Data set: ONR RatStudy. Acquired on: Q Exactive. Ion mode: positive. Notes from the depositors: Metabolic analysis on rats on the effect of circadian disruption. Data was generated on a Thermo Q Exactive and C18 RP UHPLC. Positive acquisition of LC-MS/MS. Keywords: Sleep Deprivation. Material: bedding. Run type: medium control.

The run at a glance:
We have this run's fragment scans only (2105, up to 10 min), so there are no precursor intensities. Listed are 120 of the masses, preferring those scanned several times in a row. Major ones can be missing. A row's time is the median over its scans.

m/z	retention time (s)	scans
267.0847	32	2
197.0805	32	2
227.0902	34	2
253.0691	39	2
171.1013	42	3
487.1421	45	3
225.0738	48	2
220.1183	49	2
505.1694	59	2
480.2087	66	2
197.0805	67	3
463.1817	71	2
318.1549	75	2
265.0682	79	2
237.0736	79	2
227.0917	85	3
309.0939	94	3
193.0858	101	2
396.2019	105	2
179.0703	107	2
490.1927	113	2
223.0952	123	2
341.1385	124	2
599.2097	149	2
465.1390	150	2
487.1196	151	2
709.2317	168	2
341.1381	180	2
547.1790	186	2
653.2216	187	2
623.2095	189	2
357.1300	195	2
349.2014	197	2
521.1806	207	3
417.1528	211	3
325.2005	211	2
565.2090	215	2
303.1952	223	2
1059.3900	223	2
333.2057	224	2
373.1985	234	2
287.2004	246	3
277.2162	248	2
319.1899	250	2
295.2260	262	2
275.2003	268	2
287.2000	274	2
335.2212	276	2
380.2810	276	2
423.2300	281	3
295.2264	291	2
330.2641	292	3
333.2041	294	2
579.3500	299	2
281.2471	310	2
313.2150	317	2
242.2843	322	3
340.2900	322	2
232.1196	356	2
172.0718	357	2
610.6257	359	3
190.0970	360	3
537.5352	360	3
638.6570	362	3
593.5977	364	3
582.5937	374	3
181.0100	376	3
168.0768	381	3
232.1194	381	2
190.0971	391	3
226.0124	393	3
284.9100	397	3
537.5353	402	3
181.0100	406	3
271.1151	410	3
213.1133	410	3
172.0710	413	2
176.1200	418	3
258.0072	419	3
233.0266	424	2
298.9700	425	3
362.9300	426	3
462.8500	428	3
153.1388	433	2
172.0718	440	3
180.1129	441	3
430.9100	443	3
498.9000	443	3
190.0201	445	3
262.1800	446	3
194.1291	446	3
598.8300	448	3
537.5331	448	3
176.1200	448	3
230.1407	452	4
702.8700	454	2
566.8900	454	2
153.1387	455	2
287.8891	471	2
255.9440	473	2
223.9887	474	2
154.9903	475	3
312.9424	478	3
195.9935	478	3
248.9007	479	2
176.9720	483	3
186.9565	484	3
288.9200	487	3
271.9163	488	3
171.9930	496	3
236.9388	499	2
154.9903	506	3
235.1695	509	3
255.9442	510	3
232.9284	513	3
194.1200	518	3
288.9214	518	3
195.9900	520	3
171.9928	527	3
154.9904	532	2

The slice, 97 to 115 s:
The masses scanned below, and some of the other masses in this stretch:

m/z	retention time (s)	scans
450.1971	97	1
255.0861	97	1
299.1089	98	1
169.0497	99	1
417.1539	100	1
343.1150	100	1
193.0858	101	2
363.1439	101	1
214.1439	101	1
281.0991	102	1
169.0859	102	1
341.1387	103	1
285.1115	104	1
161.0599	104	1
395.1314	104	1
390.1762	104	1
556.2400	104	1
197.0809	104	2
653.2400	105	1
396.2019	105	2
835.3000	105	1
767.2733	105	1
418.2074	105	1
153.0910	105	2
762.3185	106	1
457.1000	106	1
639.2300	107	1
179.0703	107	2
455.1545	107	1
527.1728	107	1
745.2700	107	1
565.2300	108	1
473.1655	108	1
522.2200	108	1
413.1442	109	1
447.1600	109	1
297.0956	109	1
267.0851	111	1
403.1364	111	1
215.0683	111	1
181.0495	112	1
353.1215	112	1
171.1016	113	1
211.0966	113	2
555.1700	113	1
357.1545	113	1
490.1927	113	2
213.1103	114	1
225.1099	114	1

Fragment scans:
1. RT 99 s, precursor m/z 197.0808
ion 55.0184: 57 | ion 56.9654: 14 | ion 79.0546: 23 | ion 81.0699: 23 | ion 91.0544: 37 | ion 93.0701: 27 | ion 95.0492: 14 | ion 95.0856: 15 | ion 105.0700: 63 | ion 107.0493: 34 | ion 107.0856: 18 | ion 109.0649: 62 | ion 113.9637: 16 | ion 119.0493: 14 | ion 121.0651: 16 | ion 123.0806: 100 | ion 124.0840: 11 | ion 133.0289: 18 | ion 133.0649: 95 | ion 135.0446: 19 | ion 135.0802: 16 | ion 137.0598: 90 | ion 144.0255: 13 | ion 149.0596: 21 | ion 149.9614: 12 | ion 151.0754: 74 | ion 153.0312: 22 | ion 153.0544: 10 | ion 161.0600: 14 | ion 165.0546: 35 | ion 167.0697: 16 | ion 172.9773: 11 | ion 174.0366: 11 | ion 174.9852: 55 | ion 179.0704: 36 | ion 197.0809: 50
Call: The ion is C10H13O4+. Confidence 1.00.
Annotated peaks: 197.0809 C10H13O4+ precursor | 179.0704 C10H11O3+ | 167.0697 C9H11O3+ | 165.0546 C9H9O3+ | 161.0600 C10H9O2+ | 153.0544 C8H9O3+ | 151.0754 C9H11O2+ | 149.0596 C9H9O2+ | 137.0598 C8H9O2+ | 135.0802 C9H11O+ | 135.0446 C8H7O2+ | 133.0649 C9H9O+ | 133.0289 C8H5O2+ | 123.0806 C8H11O+ | 121.0651 C8H9O+ | 119.0493 C8H7O+ | 109.0649 C7H9O+ | 107.0856 C8H11+ | 107.0493 C7H7O+ | 105.0700 C8H9+ | 95.0856 C7H11+ | 95.0492 C6H7O+ | 93.0701 C7H9+ | 91.0544 C7H7+ | 81.0699 C6H9+ | 79.0546 C6H7+ | 55.0184 C3H3O+

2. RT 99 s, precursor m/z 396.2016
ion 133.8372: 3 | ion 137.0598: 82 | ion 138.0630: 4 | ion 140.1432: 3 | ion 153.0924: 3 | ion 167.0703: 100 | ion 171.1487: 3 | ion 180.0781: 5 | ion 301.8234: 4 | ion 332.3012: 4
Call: C20H30NO7+; most likely C20H26O7 as [M+NH4]+. No structure assigned. Confidence 0.93.
Annotated peaks: 167.0703 C9H11O3+ | 137.0598 C8H9O2+

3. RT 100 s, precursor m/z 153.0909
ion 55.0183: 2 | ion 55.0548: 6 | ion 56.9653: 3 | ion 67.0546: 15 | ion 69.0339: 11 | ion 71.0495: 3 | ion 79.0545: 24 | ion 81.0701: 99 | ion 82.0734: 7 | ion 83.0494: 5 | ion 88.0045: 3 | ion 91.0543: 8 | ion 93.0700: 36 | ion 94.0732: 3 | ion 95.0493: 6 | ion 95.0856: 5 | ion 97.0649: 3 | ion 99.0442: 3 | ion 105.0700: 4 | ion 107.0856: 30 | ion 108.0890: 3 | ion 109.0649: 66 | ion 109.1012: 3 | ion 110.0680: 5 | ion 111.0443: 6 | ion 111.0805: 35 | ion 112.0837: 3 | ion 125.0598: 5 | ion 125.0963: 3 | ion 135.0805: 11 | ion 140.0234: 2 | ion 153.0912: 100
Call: The ion is C9H13O2+. Confidence 1.00.
Annotated peaks: 153.0912 C9H13O2+ precursor | 135.0805 C9H11O+ | 125.0598 C7H9O2+ | 111.0805 C7H11O+ | 111.0443 C6H7O2+ | 109.0649 C7H9O+ | 107.0856 C8H11+ | 105.0700 C8H9+ | 95.0856 C7H11+ | 95.0493 C6H7O+ | 93.0700 C7H9+ | 91.0543 C7H7+ | 83.0494 C5H7O+ | 81.0701 C6H9+ | 79.0545 C6H7+ | 69.0339 C4H5O+ | 67.0546 C5H7+ | 55.0548 C4H7+

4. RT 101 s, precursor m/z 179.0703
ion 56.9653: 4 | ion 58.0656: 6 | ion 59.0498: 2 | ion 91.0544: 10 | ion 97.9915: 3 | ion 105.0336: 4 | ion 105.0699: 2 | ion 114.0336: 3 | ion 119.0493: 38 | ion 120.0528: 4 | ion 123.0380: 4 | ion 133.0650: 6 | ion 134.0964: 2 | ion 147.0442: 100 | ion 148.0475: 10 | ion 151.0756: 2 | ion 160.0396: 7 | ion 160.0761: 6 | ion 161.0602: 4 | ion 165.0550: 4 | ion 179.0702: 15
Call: The ion is C10H11O3+. Confidence 1.00. Likely class: Cinnamic acids and derivatives.
Annotated peaks: 179.0702 C10H11O3+ precursor | 165.0550 C9H9O3+ | 161.0602 C10H9O2+ | 147.0442 C9H7O2+ | 133.0650 C9H9O+ | 119.0493 C8H7O+ | 91.0544 C7H7+

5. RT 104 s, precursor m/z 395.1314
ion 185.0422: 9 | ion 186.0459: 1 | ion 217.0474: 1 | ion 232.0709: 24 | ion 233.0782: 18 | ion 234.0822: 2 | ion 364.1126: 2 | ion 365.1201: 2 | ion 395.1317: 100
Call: Neutral formula C17H24O9 ([M+Na]+); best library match Syringin, SMILES COc1cc(C=CCO)cc(OC)c1OC1OC(CO)C(O)C(O)C1O. Regioisomers cannot be ruled out by MS2.
Annotated peaks: 395.1317 C17H24NaO9+ precursor | 365.1201 C16H22NaO8+ | 233.0782 C11H14NaO4+ | 232.0709 C11H13NaO4+• | 217.0474 C10H10NaO4+ | 185.0422 C6H10NaO5+

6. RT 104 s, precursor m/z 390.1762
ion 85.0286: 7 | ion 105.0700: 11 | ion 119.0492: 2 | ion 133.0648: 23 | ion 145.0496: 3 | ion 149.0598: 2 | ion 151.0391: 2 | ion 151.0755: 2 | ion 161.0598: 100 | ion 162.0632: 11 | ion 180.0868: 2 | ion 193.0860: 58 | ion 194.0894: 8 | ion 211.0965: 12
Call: Comes out with scan 5, and the two masses fit one molecule, C17H24O9, as [M+Na]+ there and [M+NH4]+ here. [M+NH4]+, C17H24O9, c1c(C=CCO)cc(OC)c(OC2OC(CO)C(O)C(O)C2O)c1OC, Syringin [level 2] No standard was run, so an isomer is possible. Belongs to Organic oxygen compounds / Organooxygen compounds.
Annotated peaks: 211.0965 C11H15O4+ | 193.0860 C11H13O3+ | 161.0598 C10H9O2+ | 151.0755 C9H11O2+ | 149.0598 C9H9O2+ | 145.0496 C6H9O4+ | 133.0648 C9H9O+ | 119.0492 C8H7O+ | 105.0700 C8H9+ | 85.0286 C4H5O2+

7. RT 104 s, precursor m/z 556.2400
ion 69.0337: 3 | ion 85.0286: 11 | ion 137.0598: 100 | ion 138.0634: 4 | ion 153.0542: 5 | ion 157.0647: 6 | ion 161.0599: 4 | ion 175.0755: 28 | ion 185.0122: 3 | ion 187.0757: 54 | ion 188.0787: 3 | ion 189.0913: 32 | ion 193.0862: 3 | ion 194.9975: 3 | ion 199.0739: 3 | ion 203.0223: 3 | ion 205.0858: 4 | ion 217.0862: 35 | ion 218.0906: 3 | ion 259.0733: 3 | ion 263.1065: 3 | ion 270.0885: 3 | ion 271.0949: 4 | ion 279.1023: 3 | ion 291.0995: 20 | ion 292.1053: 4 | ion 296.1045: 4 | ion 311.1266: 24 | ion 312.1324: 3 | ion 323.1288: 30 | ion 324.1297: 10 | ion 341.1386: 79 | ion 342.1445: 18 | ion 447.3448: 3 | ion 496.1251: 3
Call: COc1cc(C(O)C2COC(c3ccc(OC4OC(CO)C(O)C(O)C4O)c(OC)c3)C2CO)ccc1O or a close isomer (C26H34O12, [M+NH4]+). Confidence 0.93. Likely class: Lignan glycosides.
Candidates for C26H34O12 [M+NH4]+, with the chance of each: olivil 4-O-glucopyranoside, COc1cc(CC2(O)COC(c3ccc(OC4OC(CO)C(O)C(O)C4O)c(OC)c3)C2CO)ccc1O, p=8% | COc1cc(C(O)C2COC(c3ccc(OC4OC(CO)C(O)C(O)C4O)c(OC)c3)C2CO)ccc1O, p=8% | Olivil 4'-O-glucoside, COc1cc(C2OCC(O)(Cc3ccc(OC4OC(CO)C(O)C(O)C4O)c(OC)c3)C2CO)ccc1O, p=6% | COc1cc2c(cc1O)CC(O)(CO)C(CO)C2c1ccc(OC2OC(CO)C(O)C(O)C2O)c(OC)c1, p=5% | Tanegoside (Not validated), COc1cc(C2OCC(C(OC3OC(CO)C(O)C(O)C3O)c3ccc(O)c(OC)c3)C2CO)ccc1O, p=4% | not listed, p=69%
Annotated peaks: 217.0862 C13H13O3+ | 205.0858 C12H13O3+ | 189.0913 C12H13O2+ | 187.0757 C12H11O2+ | 175.0755 C11H11O2+ | 157.0647 C11H9O+ | 153.0542 C8H9O3+ | 137.0598 C8H9O2+ | 85.0286 C4H5O2+

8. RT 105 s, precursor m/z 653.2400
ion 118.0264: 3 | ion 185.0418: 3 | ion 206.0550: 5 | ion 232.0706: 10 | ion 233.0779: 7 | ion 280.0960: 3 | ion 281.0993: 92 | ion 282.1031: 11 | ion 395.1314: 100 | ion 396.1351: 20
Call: C29H42NaO15+; most likely C29H42O15 as [M+Na]+. No structure assigned. Confidence 0.98.
Annotated peaks: 395.1314 C17H24NaO9+ | 281.0993 C12H18NaO6+ | 233.0779 C11H14NaO4+

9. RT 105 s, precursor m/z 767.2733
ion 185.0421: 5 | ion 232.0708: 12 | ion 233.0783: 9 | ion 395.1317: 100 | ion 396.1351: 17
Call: Appears at about the same time as scan 5, and the two masses fit one molecule, C17H24O9, as [M+Na]+ there and [2M+Na]+ here. That would make the ion C34H48NaO18+.
Annotated peaks: 233.0783 C11H14NaO4+ | 232.0708 C11H13NaO4+• | 185.0421 C6H10NaO5+

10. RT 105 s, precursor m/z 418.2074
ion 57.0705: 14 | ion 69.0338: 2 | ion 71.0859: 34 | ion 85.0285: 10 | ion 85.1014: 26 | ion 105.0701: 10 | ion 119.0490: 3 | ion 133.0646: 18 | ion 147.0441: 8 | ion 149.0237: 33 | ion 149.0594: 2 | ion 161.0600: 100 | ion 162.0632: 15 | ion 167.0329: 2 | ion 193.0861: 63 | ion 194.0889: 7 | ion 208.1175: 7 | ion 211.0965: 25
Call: C19H32NO9+; most likely C19H28O9 as [M+NH4]+. No structure assigned. Confidence 0.96. Likely class: Organooxygen compounds.
Annotated peaks: 211.0965 C11H15O4+ | 208.1175 C8H18NO5+ | 193.0861 C11H13O3+ | 161.0600 C10H9O2+ | 149.0237 C8H5O3+ | 147.0441 C9H7O2+ | 133.0646 C9H9O+ | 105.0701 C8H9+ | 85.1014 C6H13+ | 85.0285 C4H5O2+ | 71.0859 C5H11+ | 57.0705 C4H9+

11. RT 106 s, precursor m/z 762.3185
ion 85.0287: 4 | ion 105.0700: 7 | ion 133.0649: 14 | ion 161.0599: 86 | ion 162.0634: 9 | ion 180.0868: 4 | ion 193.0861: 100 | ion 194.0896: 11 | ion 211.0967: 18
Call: C34H52NO18+; most likely C34H48O18 as [M+NH4]+. No structure assigned. Confidence 0.99.
Annotated peaks: 211.0967 C11H15O4+ | 193.0861 C11H13O3+ | 180.0868 C6H14NO5+ | 161.0599 C10H9O2+ | 133.0649 C9H9O+ | 105.0700 C8H9+

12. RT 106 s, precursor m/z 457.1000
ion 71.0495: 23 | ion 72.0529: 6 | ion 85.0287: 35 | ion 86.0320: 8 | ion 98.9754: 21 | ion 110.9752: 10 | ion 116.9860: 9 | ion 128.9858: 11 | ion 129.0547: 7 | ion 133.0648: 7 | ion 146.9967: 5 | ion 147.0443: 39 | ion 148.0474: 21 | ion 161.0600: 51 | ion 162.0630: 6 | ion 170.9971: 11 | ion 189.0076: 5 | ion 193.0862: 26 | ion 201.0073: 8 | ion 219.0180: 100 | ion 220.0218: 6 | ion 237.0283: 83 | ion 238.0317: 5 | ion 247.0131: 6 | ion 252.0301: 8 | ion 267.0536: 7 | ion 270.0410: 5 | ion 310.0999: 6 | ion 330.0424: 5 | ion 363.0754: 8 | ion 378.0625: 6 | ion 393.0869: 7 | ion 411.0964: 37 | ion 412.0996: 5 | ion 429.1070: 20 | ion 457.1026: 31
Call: Likely calcium adduct ion: CaC18H25O11+. Confidence 0.60.

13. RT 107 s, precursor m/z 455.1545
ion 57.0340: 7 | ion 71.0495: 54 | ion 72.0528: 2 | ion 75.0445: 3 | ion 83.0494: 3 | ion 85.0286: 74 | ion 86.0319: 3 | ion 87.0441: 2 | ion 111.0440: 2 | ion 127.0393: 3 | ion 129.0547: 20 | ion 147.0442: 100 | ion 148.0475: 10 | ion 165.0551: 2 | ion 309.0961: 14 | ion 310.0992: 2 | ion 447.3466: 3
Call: The ion is C21H27O11+. Confidence 1.00.
Annotated peaks: 309.0961 C15H17O7+ | 147.0442 C9H7O2+ | 129.0547 C6H9O3+ | 85.0286 C4H5O2+ | 71.0495 C4H7O+ | 57.0340 C3H5O+

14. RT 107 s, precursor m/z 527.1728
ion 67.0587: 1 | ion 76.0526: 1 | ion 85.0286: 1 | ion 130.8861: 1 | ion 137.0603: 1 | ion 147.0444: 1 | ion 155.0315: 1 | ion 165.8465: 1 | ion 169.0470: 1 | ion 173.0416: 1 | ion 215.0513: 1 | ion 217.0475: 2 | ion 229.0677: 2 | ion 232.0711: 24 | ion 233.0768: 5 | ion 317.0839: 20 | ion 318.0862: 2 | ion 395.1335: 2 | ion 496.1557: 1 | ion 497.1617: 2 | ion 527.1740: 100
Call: Level 3: related to the [M+Na]+ ion of 3-[4-(beta-D-Glucopyranosyloxy)-3,5-dimethoxyphenyl]-2-propen-1-yl beta-D-glucopyranoside, COc1cc(C=CCOC2OC(CO)C(O)C(O)C2O)cc(OC)c1OC1OC(CO)C(O)C(O)C1O, with -CH2O (-30.0106 Da). So [M+Na]+ of C22H32O13. The link is tentative.
Annotated peaks: 527.1740 C22H32NaO13+ precursor | 497.1617 C21H30NaO12+ | 317.0839 C11H18NaO9+ | 232.0711 C11H13NaO4+• | 229.0677 C8H14NaO6+ | 217.0475 C10H10NaO4+ | 173.0416 C5H10NaO5+ | 169.0470 C6H10NaO4+ | 155.0315 C5H8NaO4+ | 85.0286 C4H5O2+

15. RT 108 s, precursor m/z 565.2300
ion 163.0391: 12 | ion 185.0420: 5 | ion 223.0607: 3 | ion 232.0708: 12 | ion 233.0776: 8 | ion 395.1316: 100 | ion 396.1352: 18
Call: Level 4: C32H31F3N2O4 | [M+H]+.
Annotated peaks: 163.0391 C9H7O3+

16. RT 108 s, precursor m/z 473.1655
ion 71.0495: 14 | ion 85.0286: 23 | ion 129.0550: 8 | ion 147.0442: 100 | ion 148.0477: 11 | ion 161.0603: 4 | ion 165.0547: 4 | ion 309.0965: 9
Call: Level 3: related to the [M+H]+ ion of 1,5-anhydro-2-O-(6-O-benzoyl-alpha-L-galactopyranosyl)-D-glucitol, O=C(OCC1OC(OC2COC(CO)C(O)C2O)C(O)C(O)C1O)c1ccccc1, with +C2H2O (+42.0106 Da). Likely C21H28O12, observed as [M+H]+. Treat the relationship as a lead only.
Annotated peaks: 309.0965 C15H17O7+ | 165.0547 C9H9O3+ | 147.0442 C9H7O2+ | 85.0286 C4H5O2+

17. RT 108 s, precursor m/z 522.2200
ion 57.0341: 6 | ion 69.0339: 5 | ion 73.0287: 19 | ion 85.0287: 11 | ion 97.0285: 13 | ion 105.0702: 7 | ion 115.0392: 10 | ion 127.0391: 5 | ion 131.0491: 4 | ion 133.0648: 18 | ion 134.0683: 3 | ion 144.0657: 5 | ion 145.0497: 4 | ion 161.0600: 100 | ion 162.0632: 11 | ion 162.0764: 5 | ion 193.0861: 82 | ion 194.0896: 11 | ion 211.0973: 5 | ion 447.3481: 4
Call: Comes out with scan 14, and the two masses fit one molecule, C22H32O13, as [M+Na]+ there and [M+NH4]+ here. The ion is then C22H36NO13+.
Candidates for C22H32O13 [M+NH4]+, with the chance of each: Tinosinen, COc1cc(C=CCO)cc(OC)c1OC1OC(CO)C(O)C(OC2OCC(O)(CO)C2O)C1O, p=28% | COc1cc(C=CCO)cc(OC)c1OC1OC(CO)C(O)C(O)C1OC1OCC(O)(CO)C1O, p=19% | COc1cc(C=CCO)cc(OC2OC(CO)C(O)C(O)C2OC2OCC(O)(CO)C2O)c1OC, p=5% | COc1cc(C=CCO)cc(OC)c1OC1OCC(O)(COC2OC(CO)C(O)C(O)C2O)C1O, p=5% | COc1cc(C=CCO)cc(OC)c1OC1OC(COC2OCC(O)(CO)C2O)C(O)C(O)C1O, p=5% | not listed, p=38%
Annotated peaks: 211.0973 C11H15O4+ | 193.0861 C11H13O3+ | 162.0764 C6H12NO4+ | 161.0600 C10H9O2+ | 133.0648 C9H9O+ | 127.0391 C6H7O3+ | 115.0392 C5H7O3+ | 105.0702 C8H9+ | 97.0285 C5H5O2+ | 85.0287 C4H5O2+ | 73.0287 C3H5O2+ | 69.0339 C4H5O+ | 57.0341 C3H5O+

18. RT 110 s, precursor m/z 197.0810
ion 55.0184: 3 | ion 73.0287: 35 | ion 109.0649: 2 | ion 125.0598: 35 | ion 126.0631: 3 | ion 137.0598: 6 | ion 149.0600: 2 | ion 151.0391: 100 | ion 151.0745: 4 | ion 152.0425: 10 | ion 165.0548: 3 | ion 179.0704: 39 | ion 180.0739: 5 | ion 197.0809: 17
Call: [M+H]+ of C10H12O4; best candidate, uncertain: beta-Hydroxypropiovanillone, COc1cc(C(=O)CCO)ccc1O. Confidence 0.56. Likely class: Organooxygen compounds.
Candidates for C10H12O4 [M+H]+, with the chance of each: beta-Hydroxypropiovanillone, COc1cc(C(=O)CCO)ccc1O, p=56% | 3-hydroxy-1-(3-hydroxy-4-methoxyphenyl)propan-1-one, COc1ccc(C(=O)CCO)cc1O, p=3% | not listed, p=41%
Annotated peaks: 197.0809 C10H13O4+ precursor | 179.0704 C10H11O3+ | 151.0745 C9H11O2+ | 151.0391 C8H7O3+ | 137.0598 C8H9O2+ | 125.0598 C7H9O2+ | 73.0287 C3H5O2+

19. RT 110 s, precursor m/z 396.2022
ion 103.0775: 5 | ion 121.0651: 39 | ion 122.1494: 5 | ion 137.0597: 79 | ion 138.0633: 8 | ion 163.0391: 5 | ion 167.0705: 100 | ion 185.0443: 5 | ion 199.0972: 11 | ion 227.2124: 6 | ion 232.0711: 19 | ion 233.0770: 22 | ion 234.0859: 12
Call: C20H30NO7+; most likely C20H26O7 as [M+NH4]+. No structure assigned. Confidence 0.94.
Annotated peaks: 199.0972 C10H15O4+ | 185.0443 C8H9O5+ | 167.0705 C9H11O3+ | 163.0391 C9H7O3+ | 137.0597 C8H9O2+ | 121.0651 C8H9O+

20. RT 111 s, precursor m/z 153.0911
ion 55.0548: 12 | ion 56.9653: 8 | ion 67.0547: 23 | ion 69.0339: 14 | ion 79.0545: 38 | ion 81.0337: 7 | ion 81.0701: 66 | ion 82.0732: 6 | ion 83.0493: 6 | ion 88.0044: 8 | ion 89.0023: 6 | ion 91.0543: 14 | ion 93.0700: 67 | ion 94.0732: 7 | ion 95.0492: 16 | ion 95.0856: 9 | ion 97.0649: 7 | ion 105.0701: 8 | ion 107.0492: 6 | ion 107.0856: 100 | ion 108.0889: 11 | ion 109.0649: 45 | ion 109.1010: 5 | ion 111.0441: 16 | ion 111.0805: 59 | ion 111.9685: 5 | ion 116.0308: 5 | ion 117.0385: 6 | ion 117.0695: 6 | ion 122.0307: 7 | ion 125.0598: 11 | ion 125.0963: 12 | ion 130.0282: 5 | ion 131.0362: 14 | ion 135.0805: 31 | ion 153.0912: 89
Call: The ion is C9H13O2+. Confidence 1.00.
Annotated peaks: 153.0912 C9H13O2+ precursor | 135.0805 C9H11O+ | 125.0963 C8H13O+ | 125.0598 C7H9O2+ | 117.0695 C9H9+ | 111.0805 C7H11O+ | 111.0441 C6H7O2+ | 109.1010 C8H13+ | 109.0649 C7H9O+ | 107.0856 C8H11+ | 107.0492 C7H7O+ | 105.0701 C8H9+ | 97.0649 C6H9O+ | 95.0856 C7H11+ | 95.0492 C6H7O+ | 93.0700 C7H9+ | 91.0543 C7H7+ | 83.0493 C5H7O+ | 81.0701 C6H9+ | 81.0337 C5H5O+ | 79.0545 C6H7+ | 69.0339 C4H5O+ | 67.0547 C5H7+ | 55.0548 C4H7+

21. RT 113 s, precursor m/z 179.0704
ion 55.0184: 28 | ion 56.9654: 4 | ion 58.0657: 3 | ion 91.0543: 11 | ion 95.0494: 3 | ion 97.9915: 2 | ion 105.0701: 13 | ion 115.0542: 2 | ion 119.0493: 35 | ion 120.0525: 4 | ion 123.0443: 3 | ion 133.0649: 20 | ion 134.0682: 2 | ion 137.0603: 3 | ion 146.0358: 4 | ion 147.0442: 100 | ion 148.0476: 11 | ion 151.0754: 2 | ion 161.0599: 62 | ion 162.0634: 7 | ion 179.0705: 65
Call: Elutes with scan 18, and together they fit one molecule, C10H12O4, as [M+H]+ there and [M+H-H2O]+ here. From this scan alone: Level 2: Coniferyl aldehyde | C10H10O3 | [M+H]+ | COc1cc(C=CC=O)ccc1O. Class: Benzenoids > Phenols.
Annotated peaks: 179.0705 C10H11O3+ precursor | 161.0599 C10H9O2+ | 151.0754 C9H11O2+ | 147.0442 C9H7O2+ coumaroyl acylium | 137.0603 C8H9O2+ | 133.0649 C9H9O+ | 123.0443 C7H7O2+ | 119.0493 C8H7O+ | 115.0542 C9H7+ | 105.0701 C8H9+ | 95.0494 C6H7O+ | 91.0543 C7H7+ benzyl/tropylium | 55.0184 C3H3O+

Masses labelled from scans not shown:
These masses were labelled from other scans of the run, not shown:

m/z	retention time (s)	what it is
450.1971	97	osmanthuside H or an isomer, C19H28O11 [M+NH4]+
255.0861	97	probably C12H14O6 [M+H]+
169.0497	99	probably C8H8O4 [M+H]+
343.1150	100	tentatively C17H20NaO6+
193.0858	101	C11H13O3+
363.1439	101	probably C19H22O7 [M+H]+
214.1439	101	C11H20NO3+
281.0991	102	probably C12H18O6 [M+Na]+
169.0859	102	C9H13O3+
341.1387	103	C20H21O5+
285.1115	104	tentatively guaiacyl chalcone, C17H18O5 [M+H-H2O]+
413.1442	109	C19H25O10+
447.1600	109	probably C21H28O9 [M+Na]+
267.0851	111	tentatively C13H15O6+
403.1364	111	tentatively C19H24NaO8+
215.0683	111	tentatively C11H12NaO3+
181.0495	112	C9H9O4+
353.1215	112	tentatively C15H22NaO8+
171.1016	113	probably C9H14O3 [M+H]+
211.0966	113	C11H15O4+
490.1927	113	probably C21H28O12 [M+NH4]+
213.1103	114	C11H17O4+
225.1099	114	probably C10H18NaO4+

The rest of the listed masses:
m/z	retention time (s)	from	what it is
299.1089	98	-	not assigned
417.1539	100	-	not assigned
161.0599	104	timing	probably [M+H-H2O]+ of the molecule that gives 179.0703 (putatively Coniferyl aldehyde)
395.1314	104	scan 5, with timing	probably [M+Na]+ of the molecule that gives 390.1762 (putatively Syringin or an isomer)
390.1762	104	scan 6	putatively Syringin or an isomer, C17H24O9 [M+NH4]+
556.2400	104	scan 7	COc1cc(C(O)C2COC(c3ccc(OC4OC(CO)C(O)C(O)C4O)c(OC)c3)C2CO)ccc1O or an isomer, C26H34O12 [M+NH4]+
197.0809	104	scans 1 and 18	tentatively beta-Hydroxypropiovanillone, C10H12O4 [M+H]+
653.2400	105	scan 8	probably C29H42O15 [M+Na]+
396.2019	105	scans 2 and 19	probably C20H26O7 [M+NH4]+
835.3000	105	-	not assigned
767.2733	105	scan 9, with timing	probably [2M+Na]+ of the molecule that gives 390.1762 (putatively Syringin or an isomer)
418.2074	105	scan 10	probably C19H28O9 [M+NH4]+
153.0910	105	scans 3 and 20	C9H13O2+
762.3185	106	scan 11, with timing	probably [2M+NH4]+ of the molecule that gives 390.1762 (putatively Syringin or an isomer)
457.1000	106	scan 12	probably a calcium adduct ion
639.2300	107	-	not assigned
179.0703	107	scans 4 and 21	putatively Coniferyl aldehyde, C10H10O3 [M+H]+
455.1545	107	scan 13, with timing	probably [M+H-H2O]+ of the molecule that gives 473.1655 (C21H28O12)
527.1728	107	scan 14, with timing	probably [M+Na]+ of the molecule that gives 522.2200 (C22H32O13)
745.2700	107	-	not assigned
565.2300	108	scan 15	probably C32H31F3N2O4 [M+H]+
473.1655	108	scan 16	probably C21H28O12 [M+H]+
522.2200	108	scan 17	probably C22H32O13 [M+NH4]+
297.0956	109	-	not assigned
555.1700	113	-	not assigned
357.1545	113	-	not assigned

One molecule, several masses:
- At 104 s, 4 masses probably come from one molecule, putatively Syringin or an isomer (C17H24O9): 390.1762 [M+NH4]+, 395.1314 [M+Na]+, 767.2733 [2M+Na]+ and 762.3185 [2M+NH4]+.
- At 107 s, 2 masses probably come from one molecule, putatively Coniferyl aldehyde (C10H10O3): 179.0703 [M+H]+ and 161.0599 [M+H-H2O]+.
- At 108 s, 2 masses probably come from one molecule, C21H28O12: 473.1655 [M+H]+ and 455.1545 [M+H-H2O]+.
- At 108 s, 2 masses probably come from one molecule, C22H32O13: 522.2200 [M+NH4]+ and 527.1728 [M+Na]+.